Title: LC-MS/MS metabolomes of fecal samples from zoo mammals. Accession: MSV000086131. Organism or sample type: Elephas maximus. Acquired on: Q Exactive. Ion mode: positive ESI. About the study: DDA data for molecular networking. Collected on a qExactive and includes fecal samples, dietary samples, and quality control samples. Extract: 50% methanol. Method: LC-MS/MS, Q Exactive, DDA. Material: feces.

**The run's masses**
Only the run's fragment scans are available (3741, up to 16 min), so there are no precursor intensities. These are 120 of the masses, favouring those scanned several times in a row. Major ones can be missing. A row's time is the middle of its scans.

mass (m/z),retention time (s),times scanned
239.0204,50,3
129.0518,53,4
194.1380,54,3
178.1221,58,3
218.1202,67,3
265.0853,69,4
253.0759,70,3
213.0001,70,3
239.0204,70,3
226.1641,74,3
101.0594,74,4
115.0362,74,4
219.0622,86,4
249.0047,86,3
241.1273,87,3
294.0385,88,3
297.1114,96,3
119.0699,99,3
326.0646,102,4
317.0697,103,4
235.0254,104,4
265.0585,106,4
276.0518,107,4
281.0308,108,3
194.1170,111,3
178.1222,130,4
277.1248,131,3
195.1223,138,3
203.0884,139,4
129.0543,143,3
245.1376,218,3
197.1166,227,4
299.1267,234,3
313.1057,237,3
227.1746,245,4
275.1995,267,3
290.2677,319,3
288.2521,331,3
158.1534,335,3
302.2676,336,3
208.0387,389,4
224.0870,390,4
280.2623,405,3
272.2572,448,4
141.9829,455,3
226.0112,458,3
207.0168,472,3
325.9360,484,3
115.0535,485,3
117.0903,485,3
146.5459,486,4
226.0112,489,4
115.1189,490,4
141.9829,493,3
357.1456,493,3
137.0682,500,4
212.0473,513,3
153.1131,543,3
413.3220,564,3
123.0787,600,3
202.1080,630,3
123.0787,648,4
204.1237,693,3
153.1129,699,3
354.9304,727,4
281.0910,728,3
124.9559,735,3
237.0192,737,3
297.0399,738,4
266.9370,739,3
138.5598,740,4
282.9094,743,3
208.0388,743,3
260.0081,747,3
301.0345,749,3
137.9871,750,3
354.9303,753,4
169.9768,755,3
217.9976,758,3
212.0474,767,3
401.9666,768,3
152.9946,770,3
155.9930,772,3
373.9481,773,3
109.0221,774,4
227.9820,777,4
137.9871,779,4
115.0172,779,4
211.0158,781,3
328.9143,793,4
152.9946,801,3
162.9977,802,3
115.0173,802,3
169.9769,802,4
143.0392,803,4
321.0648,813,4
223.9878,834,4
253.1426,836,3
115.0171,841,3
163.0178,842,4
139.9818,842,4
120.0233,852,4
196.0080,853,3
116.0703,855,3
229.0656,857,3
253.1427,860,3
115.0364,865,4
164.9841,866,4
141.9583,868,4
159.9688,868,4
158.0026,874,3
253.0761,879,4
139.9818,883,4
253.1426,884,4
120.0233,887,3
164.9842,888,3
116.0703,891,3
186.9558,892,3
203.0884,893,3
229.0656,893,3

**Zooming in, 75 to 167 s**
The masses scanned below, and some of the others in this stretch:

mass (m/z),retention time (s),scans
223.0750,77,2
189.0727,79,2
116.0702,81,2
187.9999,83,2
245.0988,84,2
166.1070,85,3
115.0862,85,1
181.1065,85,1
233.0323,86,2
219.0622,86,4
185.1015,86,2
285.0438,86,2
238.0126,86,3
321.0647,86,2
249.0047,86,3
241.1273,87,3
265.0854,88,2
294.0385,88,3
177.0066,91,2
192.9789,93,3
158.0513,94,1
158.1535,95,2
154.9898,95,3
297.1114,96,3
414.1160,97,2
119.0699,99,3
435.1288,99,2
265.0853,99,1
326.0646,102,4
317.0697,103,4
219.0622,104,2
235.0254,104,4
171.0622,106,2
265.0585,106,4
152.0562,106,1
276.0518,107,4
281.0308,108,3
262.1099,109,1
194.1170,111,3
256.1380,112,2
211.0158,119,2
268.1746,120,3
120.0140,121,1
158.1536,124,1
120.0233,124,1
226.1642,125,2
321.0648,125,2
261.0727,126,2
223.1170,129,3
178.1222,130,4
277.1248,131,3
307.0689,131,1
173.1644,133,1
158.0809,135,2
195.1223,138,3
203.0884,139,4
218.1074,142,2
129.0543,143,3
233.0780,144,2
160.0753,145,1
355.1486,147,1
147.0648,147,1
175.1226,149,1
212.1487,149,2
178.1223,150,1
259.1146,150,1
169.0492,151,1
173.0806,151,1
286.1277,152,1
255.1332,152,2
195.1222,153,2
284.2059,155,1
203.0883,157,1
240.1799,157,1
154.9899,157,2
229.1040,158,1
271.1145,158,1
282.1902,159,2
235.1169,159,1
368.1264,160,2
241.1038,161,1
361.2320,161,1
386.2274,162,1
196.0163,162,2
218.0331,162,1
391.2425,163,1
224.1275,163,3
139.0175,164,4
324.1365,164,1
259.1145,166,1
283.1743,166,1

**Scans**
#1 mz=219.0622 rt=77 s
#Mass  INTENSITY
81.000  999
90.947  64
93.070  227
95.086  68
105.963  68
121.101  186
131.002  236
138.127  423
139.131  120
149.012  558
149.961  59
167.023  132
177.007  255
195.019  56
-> Best ion formula, uncertain: C10H12NaO4+. Another ion of the same compound would help confirm this. Much of the strong signal is not assigned to this ion.

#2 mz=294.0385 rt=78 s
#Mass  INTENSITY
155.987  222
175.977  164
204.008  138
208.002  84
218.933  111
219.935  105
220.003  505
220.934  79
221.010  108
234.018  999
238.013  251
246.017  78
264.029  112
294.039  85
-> Precursor loses CH2O to 264.029, C2H4O2 to 234.018.

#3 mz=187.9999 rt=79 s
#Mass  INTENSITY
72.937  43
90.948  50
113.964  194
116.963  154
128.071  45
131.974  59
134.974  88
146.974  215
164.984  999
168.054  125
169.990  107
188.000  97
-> Likely inorganic or metal-containing ion. Confidence 0.80.

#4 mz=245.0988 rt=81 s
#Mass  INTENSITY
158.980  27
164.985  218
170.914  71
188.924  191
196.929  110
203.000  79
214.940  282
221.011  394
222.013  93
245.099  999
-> Best ion formula, uncertain: C9H18NaO6+. Another ion of the same compound would help confirm this.

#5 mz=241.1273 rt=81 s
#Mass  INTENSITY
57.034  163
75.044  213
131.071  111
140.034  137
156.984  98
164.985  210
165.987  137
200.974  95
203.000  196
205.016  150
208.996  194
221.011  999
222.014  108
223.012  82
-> Ion C9H21O7+, likely [M+H]+ of C9H20O7; structure open. Much of the strong signal is not assigned to this ion.

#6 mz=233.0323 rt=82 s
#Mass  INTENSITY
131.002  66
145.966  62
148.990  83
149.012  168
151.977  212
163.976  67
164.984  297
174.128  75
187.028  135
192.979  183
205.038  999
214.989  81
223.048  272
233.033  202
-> Reads as iron adduct ion (FeC5H13N4O3+). Confidence 0.80.

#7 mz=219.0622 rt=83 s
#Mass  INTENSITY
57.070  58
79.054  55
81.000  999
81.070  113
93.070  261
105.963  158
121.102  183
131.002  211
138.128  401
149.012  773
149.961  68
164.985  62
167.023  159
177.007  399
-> Best ion formula, uncertain: C10H12NaO4+. Another ion of the same compound would help confirm this. Much of the strong signal is not assigned to this ion.

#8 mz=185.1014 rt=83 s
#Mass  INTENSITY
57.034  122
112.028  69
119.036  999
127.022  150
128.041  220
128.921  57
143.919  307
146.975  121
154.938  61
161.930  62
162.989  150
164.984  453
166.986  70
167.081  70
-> Best ion formula, uncertain: C6H17O6+. Another ion of the same compound would help confirm this. Much of the strong signal is not assigned to this ion.

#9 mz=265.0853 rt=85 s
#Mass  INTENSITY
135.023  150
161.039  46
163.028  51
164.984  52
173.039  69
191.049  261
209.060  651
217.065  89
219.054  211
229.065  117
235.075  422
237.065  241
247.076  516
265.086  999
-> Reads as calcium adduct ion (CaC12H16N3Na+). This scan alone may not settle the call. Confidence 0.73.

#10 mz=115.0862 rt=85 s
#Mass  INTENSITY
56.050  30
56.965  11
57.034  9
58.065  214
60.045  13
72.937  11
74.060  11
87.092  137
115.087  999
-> [M+H]+ of C5H10N2O; best candidate, uncertain: 1,3-Dimethyl-2-imidazolidinone, CN1CCN(C)C1=O. Confidence 0.67.
Structure candidates for C5H10N2O [M+H]+, most likely first:
1,3-Dimethyl-2-imidazolidinone, CN1CCN(C)C1=O 67%
1-methylpiperazin-2-one, CN1CCNCC1=O 7%
other 26%
Peak assignments:
m/z 115.087 C5H11N2O+ precursor
m/z 87.092 C4H11N2+ loss of CO
m/z 74.060 C3H8NO+ loss of C2H3N
m/z 60.045 C2H6NO+ loss of C3H5N
m/z 58.065 C3H8N+ loss of C2H3NO
m/z 57.034 C3H5O+ loss of C2H6N2
m/z 56.050 C3H6N+ loss of C2H5NO

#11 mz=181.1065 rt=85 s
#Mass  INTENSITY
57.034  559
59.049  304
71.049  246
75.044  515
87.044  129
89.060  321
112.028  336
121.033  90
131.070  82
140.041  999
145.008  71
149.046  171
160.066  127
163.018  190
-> Ion C7H17O5+, likely [M+H]+ of C7H16O5; structure open. Confidence 0.92.
Structure candidates for C7H16O5 [M+H]+, most likely first:
3-(2-hydroxy-3-methoxypropoxy)propane-1,2-diol, COCC(O)COCC(O)CO 11%
3-[(2S)-3-hydroxy-2-methoxypropoxy]propane-1,2-diol, COC(CO)COCC(O)CO 8%
COCC(CO)OC(CO)CO (in silico) 3%
other 78%
Peak assignments:
m/z 131.070 C6H11O3+
m/z 89.060 C4H9O2+ loss of C3H8O3
m/z 87.044 C4H7O2+
m/z 75.044 C3H7O2+ loss of C4H10O3
m/z 71.049 C4H7O+
m/z 59.049 C3H7O+ loss of C4H10O4
m/z 57.034 C3H5O+

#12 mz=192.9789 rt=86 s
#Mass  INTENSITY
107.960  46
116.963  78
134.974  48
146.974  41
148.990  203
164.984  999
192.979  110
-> Likely inorganic or metal-containing ion. Confidence 0.80.

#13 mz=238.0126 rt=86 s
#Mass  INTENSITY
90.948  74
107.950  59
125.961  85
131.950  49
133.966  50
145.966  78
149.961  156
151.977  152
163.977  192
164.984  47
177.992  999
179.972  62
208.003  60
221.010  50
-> Likely inorganic or metal-containing ion. Confidence 0.80.

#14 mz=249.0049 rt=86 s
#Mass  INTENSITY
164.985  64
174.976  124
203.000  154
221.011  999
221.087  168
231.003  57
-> Tentative formulas, best first: C8H9O7S+, score 0.11. Precursor loses CO to 221.011, CH2O2 to 203.000.

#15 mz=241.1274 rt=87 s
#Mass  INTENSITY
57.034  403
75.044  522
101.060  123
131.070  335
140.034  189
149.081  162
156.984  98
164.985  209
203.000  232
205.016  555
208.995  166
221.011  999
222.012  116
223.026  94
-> Ion C9H21O7+, likely [M+H]+ of C9H20O7; structure open. Much of the strong signal is not assigned to this ion.

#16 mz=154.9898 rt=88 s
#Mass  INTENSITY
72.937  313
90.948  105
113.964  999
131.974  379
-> Likely inorganic or metal-containing ion. Confidence 0.80.

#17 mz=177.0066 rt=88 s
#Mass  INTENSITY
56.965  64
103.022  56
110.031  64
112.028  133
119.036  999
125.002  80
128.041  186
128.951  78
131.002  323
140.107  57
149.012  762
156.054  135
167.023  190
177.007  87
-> Likely metal adduct ion. This scan alone may not settle the call. Confidence 0.82.

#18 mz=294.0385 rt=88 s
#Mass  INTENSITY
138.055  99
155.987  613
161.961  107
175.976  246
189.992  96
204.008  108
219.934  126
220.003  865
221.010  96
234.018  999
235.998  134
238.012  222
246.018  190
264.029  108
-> Reads as iron adduct ion (FeC9H18O7+). This scan alone may not settle the call. Confidence 0.81.

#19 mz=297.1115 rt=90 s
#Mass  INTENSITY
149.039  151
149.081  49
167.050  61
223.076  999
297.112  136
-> Tentative formulas, best first: C18H17O4+, score 0.79. Assuming C18H17O4+: fragment formulas: 223.076 C15H11O2+, 167.050 C12H7O+.

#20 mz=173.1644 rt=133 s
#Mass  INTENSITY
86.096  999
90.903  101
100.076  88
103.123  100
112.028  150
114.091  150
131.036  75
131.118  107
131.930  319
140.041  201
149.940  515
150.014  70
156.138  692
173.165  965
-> Ion C9H21N2O+, likely [M+H]+ of C9H20N2O; structure open. Confidence 0.93. Likely class: Carboximidic acids and derivatives.
Peak assignments:
m/z 173.165 C9H21N2O+ precursor
m/z 156.138 C9H18NO+ loss of NH3
m/z 131.118 C6H15N2O+ loss of C3H6
m/z 114.091 C6H12NO+ loss of C3H9N
m/z 103.123 C5H15N2+ loss of C4H6O
m/z 100.076 C5H10NO+ loss of C4H11N
m/z 86.096 C5H12N+ loss of C4H9NO

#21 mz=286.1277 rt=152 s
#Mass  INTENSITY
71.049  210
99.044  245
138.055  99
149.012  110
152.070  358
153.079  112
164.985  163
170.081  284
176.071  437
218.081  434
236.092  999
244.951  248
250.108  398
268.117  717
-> Ion C13H20NO6+, likely [M+H]+ of C13H19NO6; structure open. Confidence 0.92.
Structure candidates for C13H19NO6 [M+H]+, most likely first:
COC1=C(N2C(=O)CCC2CO)CC(O)(CO)CC1=O 10%
other 90%
Peak assignments:
m/z 268.117 C13H18NO5+ loss of H2O
m/z 250.108 C13H16NO4+ loss of 2 H2O
m/z 236.092 C12H14NO4+
m/z 218.081 C12H12NO3+
m/z 176.071 C10H10NO2+
m/z 170.081 C8H12NO3+ loss of C5H8O3
m/z 153.079 C8H11NO2+•
m/z 152.070 C8H10NO2+ loss of C5H10O4
m/z 138.055 C7H8NO2+ loss of C6H12O4
m/z 99.044 C5H7O2+ loss of C8H13NO4
m/z 71.049 C4H7O+

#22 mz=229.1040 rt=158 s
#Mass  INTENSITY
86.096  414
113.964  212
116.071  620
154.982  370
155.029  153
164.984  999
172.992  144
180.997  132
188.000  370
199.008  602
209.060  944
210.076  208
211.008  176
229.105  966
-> Small ions: 86.096 C5H12N+.

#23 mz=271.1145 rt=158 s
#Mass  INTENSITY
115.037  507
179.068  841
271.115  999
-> Ion C11H20NaO6+, likely [M+Na]+ of C11H20O6; structure open. Confidence 0.99.
Peak assignments:
m/z 271.115 C11H20NaO6+ precursor
m/z 179.068 C8H12NaO3+ loss of C3H8O3
m/z 115.037 C3H8NaO3+ loss of C8H12O3

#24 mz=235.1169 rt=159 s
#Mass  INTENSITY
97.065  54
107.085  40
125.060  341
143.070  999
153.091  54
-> Ion C10H19O6+, likely [M+H]+ of C10H18O6; structure open. Confidence 0.99.
Peak assignments:
m/z 153.091 C9H13O2+
m/z 143.070 C7H11O3+ loss of C3H8O3
m/z 125.060 C7H9O2+
m/z 107.085 C8H11+
m/z 97.065 C6H9O+ loss of C4H10O5

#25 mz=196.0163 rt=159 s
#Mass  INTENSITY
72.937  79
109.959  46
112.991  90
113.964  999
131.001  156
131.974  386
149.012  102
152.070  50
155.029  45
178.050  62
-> Likely inorganic or metal-containing ion. Confidence 0.80.

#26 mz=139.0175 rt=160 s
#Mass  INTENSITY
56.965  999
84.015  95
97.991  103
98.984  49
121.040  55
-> Reads as calcium adduct ion (CaC4H7N2O+). Confidence 0.92.

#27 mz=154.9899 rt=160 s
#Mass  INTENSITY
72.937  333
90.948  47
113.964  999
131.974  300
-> Likely inorganic or metal-containing ion. Confidence 0.80.

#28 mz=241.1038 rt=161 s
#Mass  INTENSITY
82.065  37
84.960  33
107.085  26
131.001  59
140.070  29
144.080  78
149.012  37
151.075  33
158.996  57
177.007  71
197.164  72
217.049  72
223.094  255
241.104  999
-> Best ion formula, uncertain: C10H18NaO5+. The call may need more than this one scan.

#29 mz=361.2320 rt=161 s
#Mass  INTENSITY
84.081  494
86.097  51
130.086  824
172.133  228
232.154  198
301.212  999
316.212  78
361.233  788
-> Ion C17H33N2O6+, likely [M+H]+ of C17H32N2O6; structure open. Confidence 0.94. Likely class: Carboxylic acids and derivatives.
Peak assignments:
m/z 361.233 C17H33N2O6+ precursor
m/z 316.212 C16H30NO5+ loss of CH3NO
m/z 301.212 C15H29N2O4+ loss of C2H4O2
m/z 232.154 C11H22NO4+ loss of C6H11NO2
m/z 172.133 C9H18NO2+ loss of C8H15NO4
m/z 130.086 C6H12NO2+
m/z 86.097 C5H12N+
m/z 84.081 C5H10N+

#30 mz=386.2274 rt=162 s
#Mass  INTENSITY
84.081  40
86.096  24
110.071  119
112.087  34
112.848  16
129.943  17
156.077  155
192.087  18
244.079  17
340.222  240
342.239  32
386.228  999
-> Best ion formula, uncertain: C18H32N3O6+. Confidence 0.62. Likely class: Carboxylic acids and derivatives.
Peak assignments:
m/z 386.228 C18H32N3O6+ precursor
m/z 342.239 C17H32N3O4+ loss of CO2
m/z 340.222 C17H30N3O4+ loss of CH2O2
m/z 192.087 C7H14NO5+ loss of C11H18N2O
m/z 156.077 C6H10N3O2+
m/z 112.087 C5H10N3+
m/z 110.071 C5H8N3+
m/z 86.096 C5H12N+
m/z 84.081 C5H10N+

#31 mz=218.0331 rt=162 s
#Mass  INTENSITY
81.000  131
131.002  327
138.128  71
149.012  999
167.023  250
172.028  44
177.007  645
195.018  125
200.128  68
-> Likely metal adduct ion. Confidence 0.84.

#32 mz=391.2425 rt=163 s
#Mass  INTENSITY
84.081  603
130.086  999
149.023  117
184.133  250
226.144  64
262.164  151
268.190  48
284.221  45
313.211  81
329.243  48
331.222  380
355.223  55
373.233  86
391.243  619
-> Ion C18H35N2O7+, likely [M+H]+ of C18H34N2O7; structure open. Confidence 0.99. Likely class: Carboxylic acids and derivatives.
Peak assignments:
m/z 391.243 C18H35N2O7+ precursor
m/z 373.233 C18H33N2O6+ loss of H2O
m/z 355.223 C18H31N2O5+ loss of 2 H2O
m/z 331.222 C16H31N2O5+ loss of C2H4O2
m/z 329.243 C17H33N2O4+ loss of CH2O3
m/z 313.211 C16H29N2O4+ loss of C2H6O3
m/z 284.221 C16H30NO3+ loss of C2H5NO4
m/z 268.190 C15H26NO3+ loss of C3H9NO4
m/z 262.164 C12H24NO5+ loss of C6H11NO2
m/z 226.144 C12H20NO3+ loss of C6H15NO4
m/z 184.133 C10H18NO2+
m/z 149.023 C8H5O3+
m/z 130.086 C6H12NO2+
m/z 84.081 C5H10N+

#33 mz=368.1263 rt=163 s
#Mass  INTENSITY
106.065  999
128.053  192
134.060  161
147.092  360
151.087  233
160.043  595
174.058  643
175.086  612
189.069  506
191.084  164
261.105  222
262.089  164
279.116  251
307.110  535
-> [M+H]+ of C16H21N3O5S; a weak lead is CC1(C)SC(C(NC(=O)C(N)c2ccccc2)C(=O)O)NC1C(=O)O or something close to it. Confidence 0.60. Likely class: Carboxylic acids and derivatives.
Peak assignments:
m/z 307.110 C15H19N2O3S+ loss of CH3NO2
m/z 279.116 C14H19N2O2S+ loss of C2H3NO3
m/z 262.089 C14H16NO2S+ loss of C2H6N2O3
m/z 261.105 C14H17N2OS+ loss of C2H5NO4
m/z 191.084 C7H15N2O2S+ loss of C9H7NO3
m/z 175.086 C10H11N2O+ loss of C6H11NO4S
m/z 174.058 C7H12NO2S+ loss of C9H10N2O3
m/z 160.043 C6H10NO2S+
m/z 151.087 C8H11N2O+
m/z 147.092 C9H11N2+
m/z 134.060 C8H8NO+
m/z 128.053 C6H10NS+
m/z 106.065 C7H8N+

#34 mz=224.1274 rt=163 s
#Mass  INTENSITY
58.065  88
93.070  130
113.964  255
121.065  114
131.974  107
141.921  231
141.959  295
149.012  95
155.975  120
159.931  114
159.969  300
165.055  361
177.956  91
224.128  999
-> Best ion formula, uncertain: C12H18NO3+. This scan alone may not settle the call.

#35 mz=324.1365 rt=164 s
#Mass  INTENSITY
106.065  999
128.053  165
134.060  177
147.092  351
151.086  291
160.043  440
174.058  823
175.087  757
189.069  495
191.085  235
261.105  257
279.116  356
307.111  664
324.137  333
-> Likely CC1(C)SC(CNC(=O)C(N)c2ccccc2)NC1C(=O)O (C15H21N3O3S, [M+H]+). Confidence 0.71. Likely class: Carboxylic acids and derivatives.
Structure candidates for C15H21N3O3S [M+H]+, most likely first:
CC1(C)SC(CNC(=O)C(N)c2ccccc2)NC1C(=O)O 71%
other 29%
Peak assignments:
m/z 324.137 C15H22N3O3S+ precursor
m/z 307.111 C15H19N2O3S+ loss of NH3
m/z 279.116 C14H19N2O2S+ loss of CH3NO
m/z 261.105 C14H17N2OS+ loss of CH5NO2
m/z 191.085 C7H15N2O2S+ (*NCC1NC(C(=O)O)C(C)(C)S1)
m/z 189.069 C7H13N2O2S+ (*NCC1NC(C(=O)O)C(C)(C)S1)
m/z 175.087 C10H11N2O+ loss of C5H11NO2S
m/z 174.058 C7H12NO2S+ (*CC1NC(C(=O)O)C(C)(C)S1)
m/z 160.043 C6H10NO2S+ (*C1NC(C(=O)O)C(C)(C)S1)
m/z 151.086 C8H11N2O+ (*NC(=O)C(N)c1ccccc1)
m/z 147.092 C9H11N2+ loss of C6H11NO3S
m/z 134.060 C8H8NO+ (*C(=O)C(N)c1ccccc1)
m/z 128.053 C6H10NS+ loss of C9H12N2O3
m/z 106.065 C7H8N+ (*C(N)c1ccccc1)

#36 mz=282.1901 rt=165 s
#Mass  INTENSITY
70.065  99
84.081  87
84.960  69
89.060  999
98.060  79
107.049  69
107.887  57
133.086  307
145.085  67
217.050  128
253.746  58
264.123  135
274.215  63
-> Ion formula C12H28NO6+; adduct and structure open. Confidence 0.94.
Peak assignments:
m/z 133.086 C6H13O3+ loss of C6H15NO3
m/z 107.049 C7H7O+
m/z 98.060 C5H8NO+
m/z 89.060 C4H9O2+ loss of C8H19NO4
m/z 84.081 C5H10N+
m/z 70.065 C4H8N+

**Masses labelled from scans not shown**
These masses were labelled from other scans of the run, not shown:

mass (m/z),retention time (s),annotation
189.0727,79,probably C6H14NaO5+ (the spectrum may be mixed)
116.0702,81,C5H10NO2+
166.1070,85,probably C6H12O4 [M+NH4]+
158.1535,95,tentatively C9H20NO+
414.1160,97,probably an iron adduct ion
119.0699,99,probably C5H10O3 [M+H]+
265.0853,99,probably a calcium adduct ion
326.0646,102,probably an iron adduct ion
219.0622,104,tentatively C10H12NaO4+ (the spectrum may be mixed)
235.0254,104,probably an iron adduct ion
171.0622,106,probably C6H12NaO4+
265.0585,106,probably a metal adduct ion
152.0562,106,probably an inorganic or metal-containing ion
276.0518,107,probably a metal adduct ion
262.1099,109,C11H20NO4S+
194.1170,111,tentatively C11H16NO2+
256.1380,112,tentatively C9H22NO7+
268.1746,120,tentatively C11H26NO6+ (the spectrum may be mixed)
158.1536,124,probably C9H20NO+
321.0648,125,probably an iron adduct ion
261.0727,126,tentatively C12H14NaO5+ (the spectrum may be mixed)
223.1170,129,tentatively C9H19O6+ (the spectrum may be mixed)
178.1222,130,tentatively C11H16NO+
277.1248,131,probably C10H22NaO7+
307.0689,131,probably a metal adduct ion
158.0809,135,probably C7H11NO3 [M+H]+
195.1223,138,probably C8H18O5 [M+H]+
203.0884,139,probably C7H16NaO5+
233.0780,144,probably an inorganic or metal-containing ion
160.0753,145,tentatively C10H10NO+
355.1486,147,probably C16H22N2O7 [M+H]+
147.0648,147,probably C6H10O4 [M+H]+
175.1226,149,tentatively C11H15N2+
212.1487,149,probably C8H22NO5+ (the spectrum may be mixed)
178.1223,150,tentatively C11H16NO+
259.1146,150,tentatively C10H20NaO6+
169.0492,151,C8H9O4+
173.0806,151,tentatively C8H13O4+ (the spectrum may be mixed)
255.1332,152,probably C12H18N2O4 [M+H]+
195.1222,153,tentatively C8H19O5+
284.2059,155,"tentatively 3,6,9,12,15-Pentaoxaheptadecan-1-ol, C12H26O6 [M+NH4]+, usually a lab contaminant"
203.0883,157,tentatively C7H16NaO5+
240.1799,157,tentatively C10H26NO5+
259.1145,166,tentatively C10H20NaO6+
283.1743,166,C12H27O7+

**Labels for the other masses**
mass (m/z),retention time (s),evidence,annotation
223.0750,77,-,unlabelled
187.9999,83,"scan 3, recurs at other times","probably an inorganic or metal-containing ion (perhaps background, or a peak's tail)"
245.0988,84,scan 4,tentatively C9H18NaO6+
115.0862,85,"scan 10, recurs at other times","tentatively 1,3-Dimethyl-2-imidazolidinone, C5H10N2O [M+H]+ (perhaps background, or a peak's tail)"
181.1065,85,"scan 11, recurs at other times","probably C7H16O5 [M+H]+ (perhaps background, or a peak's tail)"
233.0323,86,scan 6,probably an iron adduct ion
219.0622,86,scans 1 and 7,tentatively C10H12NaO4+ (the spectrum may be mixed)
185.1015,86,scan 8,tentatively C6H17O6+ (the spectrum may be mixed)
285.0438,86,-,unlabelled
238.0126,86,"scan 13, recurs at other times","probably an inorganic or metal-containing ion (perhaps background, or a peak's tail)"
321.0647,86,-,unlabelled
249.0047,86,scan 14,unlabelled
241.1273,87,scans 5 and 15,probably C9H20O7 [M+H]+ (the spectrum may be mixed)
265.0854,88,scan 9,probably a calcium adduct ion
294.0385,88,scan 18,probably an iron adduct ion
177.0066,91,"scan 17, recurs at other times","probably a metal adduct ion (perhaps background, or a peak's tail)"
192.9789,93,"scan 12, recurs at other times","probably an inorganic or metal-containing ion (perhaps background, or a peak's tail)"
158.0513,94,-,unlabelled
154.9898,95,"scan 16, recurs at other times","probably an inorganic or metal-containing ion (perhaps background, or a peak's tail)"
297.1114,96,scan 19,unlabelled
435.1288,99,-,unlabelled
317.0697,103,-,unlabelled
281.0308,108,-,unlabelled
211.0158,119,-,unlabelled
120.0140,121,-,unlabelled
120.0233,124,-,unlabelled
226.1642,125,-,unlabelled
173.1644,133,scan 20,probably C9H20N2O [M+H]+
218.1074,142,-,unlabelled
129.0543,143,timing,probably [M+H-H2O]+ of the molecule that gives 147.0648 (C6H10O4)
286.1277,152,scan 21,probably C13H19NO6 [M+H]+
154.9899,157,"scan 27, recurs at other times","probably an inorganic or metal-containing ion (perhaps background, or a peak's tail)"
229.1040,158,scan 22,unlabelled
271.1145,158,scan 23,probably C11H20O6 [M+Na]+
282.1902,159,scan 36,C12H28NO6+
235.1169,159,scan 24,probably C10H18O6 [M+H]+
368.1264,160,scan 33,"tentatively CC1(C)SC(C(NC(=O)C(N)c2ccccc2)C(=O)O)NC1C(=O)O or an isomer, C16H21N3O5S [M+H]+"
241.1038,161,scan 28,tentatively C10H18NaO5+
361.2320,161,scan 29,probably C17H32N2O6 [M+H]+
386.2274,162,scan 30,tentatively C18H32N3O6+
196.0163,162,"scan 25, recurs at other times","probably an inorganic or metal-containing ion (perhaps background, or a peak's tail)"
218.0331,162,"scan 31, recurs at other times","probably a metal adduct ion (perhaps background, or a peak's tail)"
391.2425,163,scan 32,probably C18H34N2O7 [M+H]+
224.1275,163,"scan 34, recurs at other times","tentatively C12H18NO3+ (perhaps background, or a peak's tail)"
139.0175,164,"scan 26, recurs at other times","probably a calcium adduct ion (perhaps background, or a peak's tail)"
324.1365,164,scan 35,"likely CC1(C)SC(CNC(=O)C(N)c2ccccc2)NC1C(=O)O, C15H21N3O3S [M+H]+"

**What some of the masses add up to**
- At 147 s, 2 masses probably come from one molecule, C6H10O4: 147.0648 [M+H]+ and 129.0543 [M+H-H2O]+.